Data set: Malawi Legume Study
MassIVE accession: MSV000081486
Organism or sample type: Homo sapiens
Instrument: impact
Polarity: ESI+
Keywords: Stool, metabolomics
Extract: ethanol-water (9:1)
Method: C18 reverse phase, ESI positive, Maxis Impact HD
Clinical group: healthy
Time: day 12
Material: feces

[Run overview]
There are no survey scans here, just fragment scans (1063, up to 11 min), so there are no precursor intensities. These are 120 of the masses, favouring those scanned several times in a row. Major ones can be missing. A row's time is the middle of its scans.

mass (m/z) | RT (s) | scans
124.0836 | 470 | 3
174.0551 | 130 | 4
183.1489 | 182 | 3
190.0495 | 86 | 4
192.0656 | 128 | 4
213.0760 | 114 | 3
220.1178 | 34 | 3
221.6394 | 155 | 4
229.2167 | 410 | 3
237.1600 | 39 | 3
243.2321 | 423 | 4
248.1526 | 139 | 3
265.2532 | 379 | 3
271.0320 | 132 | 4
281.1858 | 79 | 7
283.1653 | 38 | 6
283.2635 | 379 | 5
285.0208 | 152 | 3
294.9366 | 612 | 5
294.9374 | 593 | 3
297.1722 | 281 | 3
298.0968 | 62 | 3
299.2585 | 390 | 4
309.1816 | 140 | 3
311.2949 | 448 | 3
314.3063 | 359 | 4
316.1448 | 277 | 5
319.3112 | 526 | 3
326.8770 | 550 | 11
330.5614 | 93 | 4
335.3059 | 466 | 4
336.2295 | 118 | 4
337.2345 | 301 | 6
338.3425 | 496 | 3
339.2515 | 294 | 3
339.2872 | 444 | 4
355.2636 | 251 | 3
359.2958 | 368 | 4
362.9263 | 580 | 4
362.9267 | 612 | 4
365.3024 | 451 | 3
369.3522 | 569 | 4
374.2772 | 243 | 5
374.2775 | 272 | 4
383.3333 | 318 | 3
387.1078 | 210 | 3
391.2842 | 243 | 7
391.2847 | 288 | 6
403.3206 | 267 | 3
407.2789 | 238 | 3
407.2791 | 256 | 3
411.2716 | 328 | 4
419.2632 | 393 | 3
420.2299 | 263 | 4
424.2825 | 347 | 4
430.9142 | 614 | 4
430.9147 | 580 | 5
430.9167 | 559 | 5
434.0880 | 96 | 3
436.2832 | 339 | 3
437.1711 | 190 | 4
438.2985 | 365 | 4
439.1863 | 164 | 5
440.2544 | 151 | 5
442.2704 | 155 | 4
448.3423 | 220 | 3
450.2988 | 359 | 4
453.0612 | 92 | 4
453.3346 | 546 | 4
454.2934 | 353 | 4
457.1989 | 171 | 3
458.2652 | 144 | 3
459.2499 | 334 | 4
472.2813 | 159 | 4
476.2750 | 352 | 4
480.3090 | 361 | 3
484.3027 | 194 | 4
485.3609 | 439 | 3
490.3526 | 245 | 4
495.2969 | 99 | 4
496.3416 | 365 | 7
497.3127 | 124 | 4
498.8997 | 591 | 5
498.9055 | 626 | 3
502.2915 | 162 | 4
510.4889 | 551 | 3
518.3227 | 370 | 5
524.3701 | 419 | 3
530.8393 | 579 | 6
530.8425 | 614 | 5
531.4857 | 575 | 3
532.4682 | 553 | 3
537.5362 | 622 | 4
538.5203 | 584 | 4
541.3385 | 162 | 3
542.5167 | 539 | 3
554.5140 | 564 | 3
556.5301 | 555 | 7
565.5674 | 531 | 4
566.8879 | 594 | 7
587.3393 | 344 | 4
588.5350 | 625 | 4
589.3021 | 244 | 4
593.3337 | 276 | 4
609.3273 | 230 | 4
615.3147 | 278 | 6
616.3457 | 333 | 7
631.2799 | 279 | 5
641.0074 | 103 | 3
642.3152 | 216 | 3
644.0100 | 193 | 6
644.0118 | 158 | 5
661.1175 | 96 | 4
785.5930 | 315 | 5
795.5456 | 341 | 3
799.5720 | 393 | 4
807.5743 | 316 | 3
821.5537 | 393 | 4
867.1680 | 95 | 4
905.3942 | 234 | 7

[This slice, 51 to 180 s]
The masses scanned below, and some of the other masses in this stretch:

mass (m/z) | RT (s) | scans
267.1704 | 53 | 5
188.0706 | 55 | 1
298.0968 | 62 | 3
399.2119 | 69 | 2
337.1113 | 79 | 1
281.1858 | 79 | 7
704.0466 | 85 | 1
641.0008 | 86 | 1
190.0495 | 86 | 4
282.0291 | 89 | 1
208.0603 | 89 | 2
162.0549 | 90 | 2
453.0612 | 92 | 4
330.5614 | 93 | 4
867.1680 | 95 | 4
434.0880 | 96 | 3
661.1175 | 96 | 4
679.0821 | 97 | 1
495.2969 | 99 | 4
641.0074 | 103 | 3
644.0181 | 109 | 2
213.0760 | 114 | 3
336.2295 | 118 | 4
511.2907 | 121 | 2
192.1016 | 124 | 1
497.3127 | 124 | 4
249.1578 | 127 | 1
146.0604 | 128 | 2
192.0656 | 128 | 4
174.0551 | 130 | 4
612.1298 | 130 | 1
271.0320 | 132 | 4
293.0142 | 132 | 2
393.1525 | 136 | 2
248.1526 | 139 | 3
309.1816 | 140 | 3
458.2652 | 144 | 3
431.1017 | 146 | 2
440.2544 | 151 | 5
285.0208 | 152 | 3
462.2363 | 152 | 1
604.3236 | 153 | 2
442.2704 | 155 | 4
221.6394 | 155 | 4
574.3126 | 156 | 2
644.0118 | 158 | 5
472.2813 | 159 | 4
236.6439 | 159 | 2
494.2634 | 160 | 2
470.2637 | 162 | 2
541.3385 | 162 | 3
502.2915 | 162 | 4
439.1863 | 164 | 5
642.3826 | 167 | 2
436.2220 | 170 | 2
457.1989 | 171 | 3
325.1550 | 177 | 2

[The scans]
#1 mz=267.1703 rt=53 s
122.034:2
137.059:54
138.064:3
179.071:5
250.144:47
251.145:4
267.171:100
[M+H]+ of C14H22N2O3, probably COc1cc(CCC(=O)NCCCCN)ccc1O. Likely class: Phenols.
Ranked candidates for C14H22N2O3 [M+H]+: 0.70 COc1cc(CCC(=O)NCCCCN)ccc1O | 0.30 not listed
Peak formulas, by exact mass: 267.171 C14H23N2O3+ (precursor) | 250.144 C14H20NO3+ (loss of NH3) | 179.071 C10H11O3+ (*C(=O)CCc1ccc(O)c(OC)c1) | 137.059 C8H9O2+ (*Cc1ccc(O)c(OC)c1)

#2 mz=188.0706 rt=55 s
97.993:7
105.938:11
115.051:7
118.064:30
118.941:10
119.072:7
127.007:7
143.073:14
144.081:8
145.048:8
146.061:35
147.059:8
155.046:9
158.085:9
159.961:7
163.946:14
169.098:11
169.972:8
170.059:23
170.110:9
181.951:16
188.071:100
The ion is C11H10NO2+.

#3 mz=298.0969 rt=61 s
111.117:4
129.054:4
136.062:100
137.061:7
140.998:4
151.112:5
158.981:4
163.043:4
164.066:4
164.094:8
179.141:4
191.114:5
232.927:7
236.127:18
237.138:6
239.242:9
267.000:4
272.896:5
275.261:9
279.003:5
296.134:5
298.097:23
[M+H]+ of C11H15N5O3S; a weak lead is 5'-methylthioadenosine, CSCC1OC(n2cnc3c(N)ncnc32)C(O)C1O or something close to it.
Ranked candidates for C11H15N5O3S [M+H]+: 0.18 5'-methylthioadenosine, CSCC1OC(n2cnc3c(N)ncnc32)C(O)C1O | 0.03 CC1(n2cnc3c(N)ncnc32)OC(CO)C(O)C1S | 0.79 not listed
Peak formulas, by exact mass: 298.097 C11H16N5O3S+ (precursor) | 236.127 C11H16N4O2+• | 136.062 C5H6N5+ | 129.054 C6H9O3+

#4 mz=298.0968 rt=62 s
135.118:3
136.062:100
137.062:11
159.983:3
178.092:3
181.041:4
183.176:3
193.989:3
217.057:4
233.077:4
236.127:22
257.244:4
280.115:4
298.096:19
C11H16N5O3S+; most likely C11H15N5O3S as [M+H]+. No structure assigned.
Ranked candidates for C11H15N5O3S [M+H]+: 0.10 5'-methylthioadenosine, CSCC1OC(n2cnc3c(N)ncnc32)C(O)C1O | 0.90 not listed
Peak formulas, by exact mass: 298.096 C11H16N5O3S+ (precursor) | 137.062 C5H13O2S+ | 136.062 C5H6N5+

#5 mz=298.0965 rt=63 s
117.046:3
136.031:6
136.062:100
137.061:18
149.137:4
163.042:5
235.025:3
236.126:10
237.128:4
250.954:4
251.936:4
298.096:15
Tentatively 5'-methylthioadenosine, CSCC1OC(n2cnc3c(N)ncnc32)C(O)C1O (C11H15N5O3S, [M+H]+). Likely class: 5'-deoxyribonucleosides.
Ranked candidates for C11H15N5O3S [M+H]+: 0.56 5'-methylthioadenosine, CSCC1OC(n2cnc3c(N)ncnc32)C(O)C1O | 0.11 CSC1C(O)C(CO)OC1n1cnc2c(N)ncnc21 | 0.05 CC1(n2cnc3c(N)ncnc32)OC(CO)C(O)C1S | 0.28 not listed
Peak formulas, by exact mass: 298.096 C11H16N5O3S+ (precursor) | 163.042 C6H11O3S+ | 136.062 C5H6N5+

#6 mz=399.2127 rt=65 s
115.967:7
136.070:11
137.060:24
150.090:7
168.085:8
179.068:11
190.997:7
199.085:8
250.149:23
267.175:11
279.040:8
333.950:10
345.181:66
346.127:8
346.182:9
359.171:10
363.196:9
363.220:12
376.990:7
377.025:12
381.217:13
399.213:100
Mass differences fit 3 H2O to 345.181. Formula: undetermined. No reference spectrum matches.

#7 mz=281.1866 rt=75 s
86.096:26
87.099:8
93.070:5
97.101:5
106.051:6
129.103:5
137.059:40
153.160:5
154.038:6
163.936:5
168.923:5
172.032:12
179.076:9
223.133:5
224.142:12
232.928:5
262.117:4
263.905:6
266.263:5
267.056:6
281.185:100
C15H25N2O3+; most likely C15H24N2O3 as [M+H]+. No structure assigned. A better scan would help confirm this.
Peak formulas, by exact mass: 281.185 C15H25N2O3+ (precursor) | 223.133 C13H19O3+ (loss of C2H6N2) | 154.038 C6H6N2O3+• | 137.059 C8H9O2+ | 129.103 C6H13N2O+ | 97.101 C7H13+ | 93.070 C7H9+ | 86.096 C5H12N+

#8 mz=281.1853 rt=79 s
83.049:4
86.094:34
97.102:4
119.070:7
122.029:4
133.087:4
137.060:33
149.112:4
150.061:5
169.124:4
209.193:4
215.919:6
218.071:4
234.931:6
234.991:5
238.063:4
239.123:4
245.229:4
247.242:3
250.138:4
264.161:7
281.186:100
The ion is C15H25N2O3+. A better scan would help confirm this.

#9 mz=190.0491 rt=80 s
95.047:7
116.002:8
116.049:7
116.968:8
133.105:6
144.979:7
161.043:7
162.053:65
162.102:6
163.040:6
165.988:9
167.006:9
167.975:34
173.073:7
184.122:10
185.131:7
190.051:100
Mass differences fit CO to 162.053, C2H2O3 to 116.049. Small ions: 116.049 C8H6N+. Formula: undetermined. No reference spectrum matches.

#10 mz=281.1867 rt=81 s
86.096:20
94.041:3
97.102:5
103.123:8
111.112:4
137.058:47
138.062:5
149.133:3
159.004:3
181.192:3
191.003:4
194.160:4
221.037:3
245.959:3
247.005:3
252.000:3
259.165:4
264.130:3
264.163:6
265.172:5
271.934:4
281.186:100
Tentative composition C15H25N2O3+.
Ranked candidates for C15H24N2O3 [M+H]+: 0.08 Mefexamide, CCN(CC)CCNC(=O)COc1ccc(OC)cc1 | 0.05 COc1cc(CCC(=O)NCCCCCN)ccc1O (in silico) | 0.87 not listed
Peak formulas, by exact mass: 281.186 C15H25N2O3+ (precursor) | 137.058 C8H9O2+ | 103.123 C5H15N2+ | 97.102 C7H13+ | 86.096 C5H12N+

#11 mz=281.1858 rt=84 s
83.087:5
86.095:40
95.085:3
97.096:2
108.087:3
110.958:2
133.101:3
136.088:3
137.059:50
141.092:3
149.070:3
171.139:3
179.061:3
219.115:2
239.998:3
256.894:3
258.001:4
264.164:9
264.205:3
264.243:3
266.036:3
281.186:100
Tentative composition C15H25N2O3+.
Peak formulas, by exact mass: 281.186 C15H25N2O3+ (precursor) | 149.070 C8H9N2O+ | 137.059 C8H9O2+ | 133.101 C10H13+ | 95.085 C7H11+

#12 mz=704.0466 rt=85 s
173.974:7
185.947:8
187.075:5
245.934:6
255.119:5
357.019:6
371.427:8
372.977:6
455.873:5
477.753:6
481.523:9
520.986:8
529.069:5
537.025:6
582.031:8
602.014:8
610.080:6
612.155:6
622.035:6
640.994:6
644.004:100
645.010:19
Formula C20H22FN5O18S2 ([M+H]+), rings plus double bonds: 12. No structure assigned.
Peak formulas, by exact mass: 644.004 C17H18N5O18S2+ (loss of C3H5F) | 640.994 C18H17N4O18S2+ (loss of C2H6FN) | 610.080 C20H21FN3O18+ (loss of H2N2S2) | 187.075 C12H11O2+

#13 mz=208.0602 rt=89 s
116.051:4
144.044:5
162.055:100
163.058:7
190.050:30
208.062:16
C10H10NO4+; most likely C10H9NO4 as [M+H]+. No structure assigned. A better scan would help confirm this.
Peak formulas, by exact mass: 208.062 C10H10NO4+ (precursor) | 190.050 C10H8NO3+ (loss of H2O) | 162.055 C9H8NO2+ (loss of CH2O2) | 144.044 C9H6NO+ (loss of CH2O2 + H2O)

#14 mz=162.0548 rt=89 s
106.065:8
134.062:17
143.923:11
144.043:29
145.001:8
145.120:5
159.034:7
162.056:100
The ion is C9H8NO2+. Possibly formed in the source.

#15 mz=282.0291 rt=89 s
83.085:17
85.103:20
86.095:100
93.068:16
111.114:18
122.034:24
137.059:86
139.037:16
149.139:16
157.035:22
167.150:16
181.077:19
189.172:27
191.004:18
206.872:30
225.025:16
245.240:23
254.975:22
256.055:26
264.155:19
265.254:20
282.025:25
Formula: undetermined. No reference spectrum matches.

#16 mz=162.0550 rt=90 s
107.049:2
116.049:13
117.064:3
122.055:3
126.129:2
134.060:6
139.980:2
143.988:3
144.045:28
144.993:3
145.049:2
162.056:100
The ion is C9H8NO2+. A better scan would help confirm this.

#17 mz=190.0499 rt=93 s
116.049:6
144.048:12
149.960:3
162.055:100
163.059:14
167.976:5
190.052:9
Appears at about the same time as scan 13, and the two masses fit one molecule, C10H9NO4, as [M+H]+ there and [M+H-H2O]+ here. So this ion is probably C10H8NO3+.
Ranked candidates for C10H7NO3 [M+H]+: 0.25 Kynurenic acid, O=C(O)c1cc(=O)c2ccccc2[nH]1 | 0.07 8-hydroxy-2-quinolinecarboxylic acid, O=C(O)c1ccc2cccc(O)c2n1 | 0.68 not listed
Peak formulas, by exact mass: 162.055 C9H8NO2+ (loss of CO) | 116.049 C8H6N+ (loss of C2H2O3)

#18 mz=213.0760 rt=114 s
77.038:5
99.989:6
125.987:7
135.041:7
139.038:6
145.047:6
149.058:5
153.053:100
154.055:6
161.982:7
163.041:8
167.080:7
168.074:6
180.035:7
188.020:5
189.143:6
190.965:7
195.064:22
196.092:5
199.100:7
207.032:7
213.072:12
C10H13O5+; most likely C10H12O5 as [M+H]+. No structure assigned.
Ranked candidates for C10H12O5 [M+H]+: 0.32 2-(2-carboxyethyl)-4,5-dimethylfuran-3-carboxylic acid, Cc1oc(CCC(=O)O)c(C(=O)O)c1C | 0.05 3-(2,4-dihydroxy-5-methoxyphenyl)propanoic acid, COc1cc(CCC(=O)O)c(O)cc1O | 0.63 not listed
Peak formulas, by exact mass: 195.064 C10H11O4+ (loss of H2O) | 153.053 C8H9O3+ (loss of C2H4O2) | 77.038 C6H5+

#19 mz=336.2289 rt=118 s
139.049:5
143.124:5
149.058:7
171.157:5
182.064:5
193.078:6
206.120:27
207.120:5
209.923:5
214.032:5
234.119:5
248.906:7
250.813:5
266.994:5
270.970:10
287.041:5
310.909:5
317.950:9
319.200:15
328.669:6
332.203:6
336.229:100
Tentative composition C18H30N3O3+. A better scan would help confirm this.

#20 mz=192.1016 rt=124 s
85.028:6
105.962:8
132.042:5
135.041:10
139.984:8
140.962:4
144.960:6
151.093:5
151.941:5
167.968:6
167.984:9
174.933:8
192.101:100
Tentative composition C11H14NO2+. A better scan would help confirm this.

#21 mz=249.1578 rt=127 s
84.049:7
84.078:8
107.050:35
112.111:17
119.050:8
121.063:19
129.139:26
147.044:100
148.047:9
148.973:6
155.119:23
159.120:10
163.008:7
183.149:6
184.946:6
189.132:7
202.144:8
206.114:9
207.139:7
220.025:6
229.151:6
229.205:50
Small ions: 129.139 C7H17N2+, 112.111 C7H14N+. Formula: undetermined. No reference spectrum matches.

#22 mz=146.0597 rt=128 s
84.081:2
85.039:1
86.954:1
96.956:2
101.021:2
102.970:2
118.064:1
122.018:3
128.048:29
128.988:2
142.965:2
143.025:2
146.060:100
The ion is C9H8NO+. A better scan would help confirm this.
Peak formulas, by exact mass: 146.060 C9H8NO+ (precursor) | 128.048 C9H6N+ (loss of H2O)

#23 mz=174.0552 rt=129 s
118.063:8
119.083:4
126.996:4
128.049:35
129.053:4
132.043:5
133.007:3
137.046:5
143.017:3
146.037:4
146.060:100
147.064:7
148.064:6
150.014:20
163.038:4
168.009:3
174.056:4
The ion is C10H8NO2+. A better scan would help confirm this.
Ranked candidates: 0.23 (2-oxo-2,3-dihydro-1H-indol-3-yl)acetic acid, O=C(O)CC1C(O)=Nc2ccccc21 as [M+H-H2O]+ | 0.04 N-Phenylmaleimide, O=C1C=CC(=O)N1c1ccccc1 as [M+H]+ | 0.73 not listed
Peak formulas, by exact mass: 174.056 C10H8NO2+ (precursor) | 146.060 C9H8NO+ (loss of CO) | 132.043 C8H6NO+ (loss of C2H2O) | 128.049 C9H6N+ (loss of CH2O2)

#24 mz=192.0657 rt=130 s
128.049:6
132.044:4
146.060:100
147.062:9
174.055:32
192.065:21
[M+H]+ of C10H9NO3, probably (2-oxo-2,3-dihydro-1H-indol-3-yl)acetic acid, O=C(O)CC1C(O)=Nc2ccccc21. Likely class: Indoles and derivatives.
Ranked candidates for C10H9NO3 [M+H]+: 0.78 (2-oxo-2,3-dihydro-1H-indol-3-yl)acetic acid, O=C(O)CC1C(O)=Nc2ccccc21 | 0.03 4-hydroxy-1,2-dihydroquinoline-2-carboxylic acid, O=C(O)C1C=C(O)c2ccccc2N1 | 0.19 not listed
Peak formulas, by exact mass: 192.065 C10H10NO3+ (precursor) | 174.055 C10H8NO2+ (loss of H2O) | 146.060 C9H8NO+ (loss of CH2O2) | 128.049 C9H6N+ (loss of CH2O2 + H2O)

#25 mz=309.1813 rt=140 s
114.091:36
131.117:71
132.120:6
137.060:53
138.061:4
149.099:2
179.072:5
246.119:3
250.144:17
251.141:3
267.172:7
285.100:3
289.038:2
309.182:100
C16H25N2O4+; most likely C16H24N2O4 as [M+H]+. No structure assigned.
Ranked candidates for C16H24N2O4 [M+H]+: 0.22 COc1cc(CCC(=O)NCCCCNC(C)=O)ccc1O (in silico) | 0.78 not listed
Peak formulas, by exact mass: 309.182 C16H25N2O4+ (precursor) | 137.060 C8H9O2+ | 131.117 C6H15N2O+ | 114.091 C6H12NO+

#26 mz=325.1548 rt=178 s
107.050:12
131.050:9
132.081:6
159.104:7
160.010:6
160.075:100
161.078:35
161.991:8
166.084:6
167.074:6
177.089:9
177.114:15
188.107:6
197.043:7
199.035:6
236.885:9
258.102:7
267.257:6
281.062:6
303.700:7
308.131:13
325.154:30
C19H21N2O3+; most likely C19H20N2O3 as [M+H]+. No structure assigned.
Ranked candidates for C19H20N2O3 [M+H]+: 0.43 O=C(CCc1ccc(O)cc1)NCCc1c[nH]c2ccc(O)cc12 | 0.57 not listed
Peak formulas, by exact mass: 325.154 C19H21N2O3+ (precursor) | 188.107 C12H14NO+ | 160.075 C10H10NO+ | 132.081 C9H10N+ | 131.050 C9H7O+ | 107.050 C7H7O+

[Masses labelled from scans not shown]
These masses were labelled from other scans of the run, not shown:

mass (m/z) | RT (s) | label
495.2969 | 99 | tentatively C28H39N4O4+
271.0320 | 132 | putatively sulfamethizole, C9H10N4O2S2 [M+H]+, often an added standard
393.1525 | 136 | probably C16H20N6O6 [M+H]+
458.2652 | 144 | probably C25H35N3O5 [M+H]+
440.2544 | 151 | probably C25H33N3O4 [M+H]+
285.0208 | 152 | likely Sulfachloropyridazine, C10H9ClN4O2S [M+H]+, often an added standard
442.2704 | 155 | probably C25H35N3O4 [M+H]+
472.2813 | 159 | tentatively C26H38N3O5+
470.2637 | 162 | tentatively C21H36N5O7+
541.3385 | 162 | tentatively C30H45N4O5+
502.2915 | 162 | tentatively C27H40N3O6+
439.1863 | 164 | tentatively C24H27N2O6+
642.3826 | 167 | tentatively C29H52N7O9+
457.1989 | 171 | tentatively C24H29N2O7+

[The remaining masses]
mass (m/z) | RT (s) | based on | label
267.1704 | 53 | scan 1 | likely COc1cc(CCC(=O)NCCCCN)ccc1O, C14H22N2O3 [M+H]+
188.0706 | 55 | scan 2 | probably C11H10NO2+
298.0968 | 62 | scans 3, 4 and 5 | tentatively 5'-methylthioadenosine or an isomer, C11H15N5O3S [M+H]+
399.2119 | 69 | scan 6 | unlabelled
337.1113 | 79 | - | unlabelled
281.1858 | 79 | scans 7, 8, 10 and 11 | probably C15H24N2O3 [M+H]+
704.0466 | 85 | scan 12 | probably C20H22FN5O18S2 [M+H]+
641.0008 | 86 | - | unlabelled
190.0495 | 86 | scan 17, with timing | probably [M+H-H2O]+ of the molecule that gives 208.0603 (C10H9NO4)
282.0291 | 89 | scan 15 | unlabelled
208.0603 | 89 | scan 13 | probably C10H9NO4 [M+H]+
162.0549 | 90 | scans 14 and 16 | probably C9H8NO2+
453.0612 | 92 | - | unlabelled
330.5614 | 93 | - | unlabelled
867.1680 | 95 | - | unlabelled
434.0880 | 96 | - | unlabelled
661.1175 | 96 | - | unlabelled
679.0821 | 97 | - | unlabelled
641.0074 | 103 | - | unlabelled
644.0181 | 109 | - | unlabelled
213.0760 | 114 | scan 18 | probably C10H12O5 [M+H]+
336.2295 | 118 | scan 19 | tentatively C18H30N3O3+
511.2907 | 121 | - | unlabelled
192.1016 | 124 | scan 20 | tentatively C11H14NO2+
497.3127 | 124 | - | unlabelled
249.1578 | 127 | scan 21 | unlabelled
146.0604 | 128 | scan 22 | probably C9H8NO+
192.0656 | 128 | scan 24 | likely (2-oxo-2,3-dihydro-1H-indol-3-yl)acetic acid, C10H9NO3 [M+H]+
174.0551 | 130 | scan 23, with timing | probably [M+H-H2O]+ of the molecule that gives 192.0656 (likely (2-oxo-2,3-dihydro-1H-indol-3-yl)acetic acid)
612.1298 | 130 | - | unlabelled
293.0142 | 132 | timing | probably [M+Na]+ of the molecule that gives 271.0320 (putatively sulfamethizole), often an added standard
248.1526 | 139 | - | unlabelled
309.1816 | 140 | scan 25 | probably C16H24N2O4 [M+H]+
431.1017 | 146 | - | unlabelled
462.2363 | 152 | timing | probably [M+Na]+ of the molecule that gives 440.2544 (C25H33N3O4)
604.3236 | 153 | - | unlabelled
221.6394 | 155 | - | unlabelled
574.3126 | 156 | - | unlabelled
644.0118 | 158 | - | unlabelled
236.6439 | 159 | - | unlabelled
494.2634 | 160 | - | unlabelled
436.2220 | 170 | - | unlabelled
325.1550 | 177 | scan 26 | probably C19H20N2O3 [M+H]+

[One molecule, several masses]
- At 89 s, 2 masses probably come from one molecule, C10H9NO4: 208.0603 [M+H]+ and 190.0495 [M+H-H2O]+.
- At 128 s, 2 masses probably come from one molecule, likely (2-oxo-2,3-dihydro-1H-indol-3-yl)acetic acid (C10H9NO3): 192.0656 [M+H]+ and 174.0551 [M+H-H2O]+.
- At 132 s, 2 masses probably come from one molecule, putatively sulfamethizole (C9H10N4O2S2), often an added standard: 271.0320 [M+H]+ and 293.0142 [M+Na]+.
- At 151 s, 2 masses probably come from one molecule, C25H33N3O4: 440.2544 [M+H]+ and 462.2363 [M+Na]+.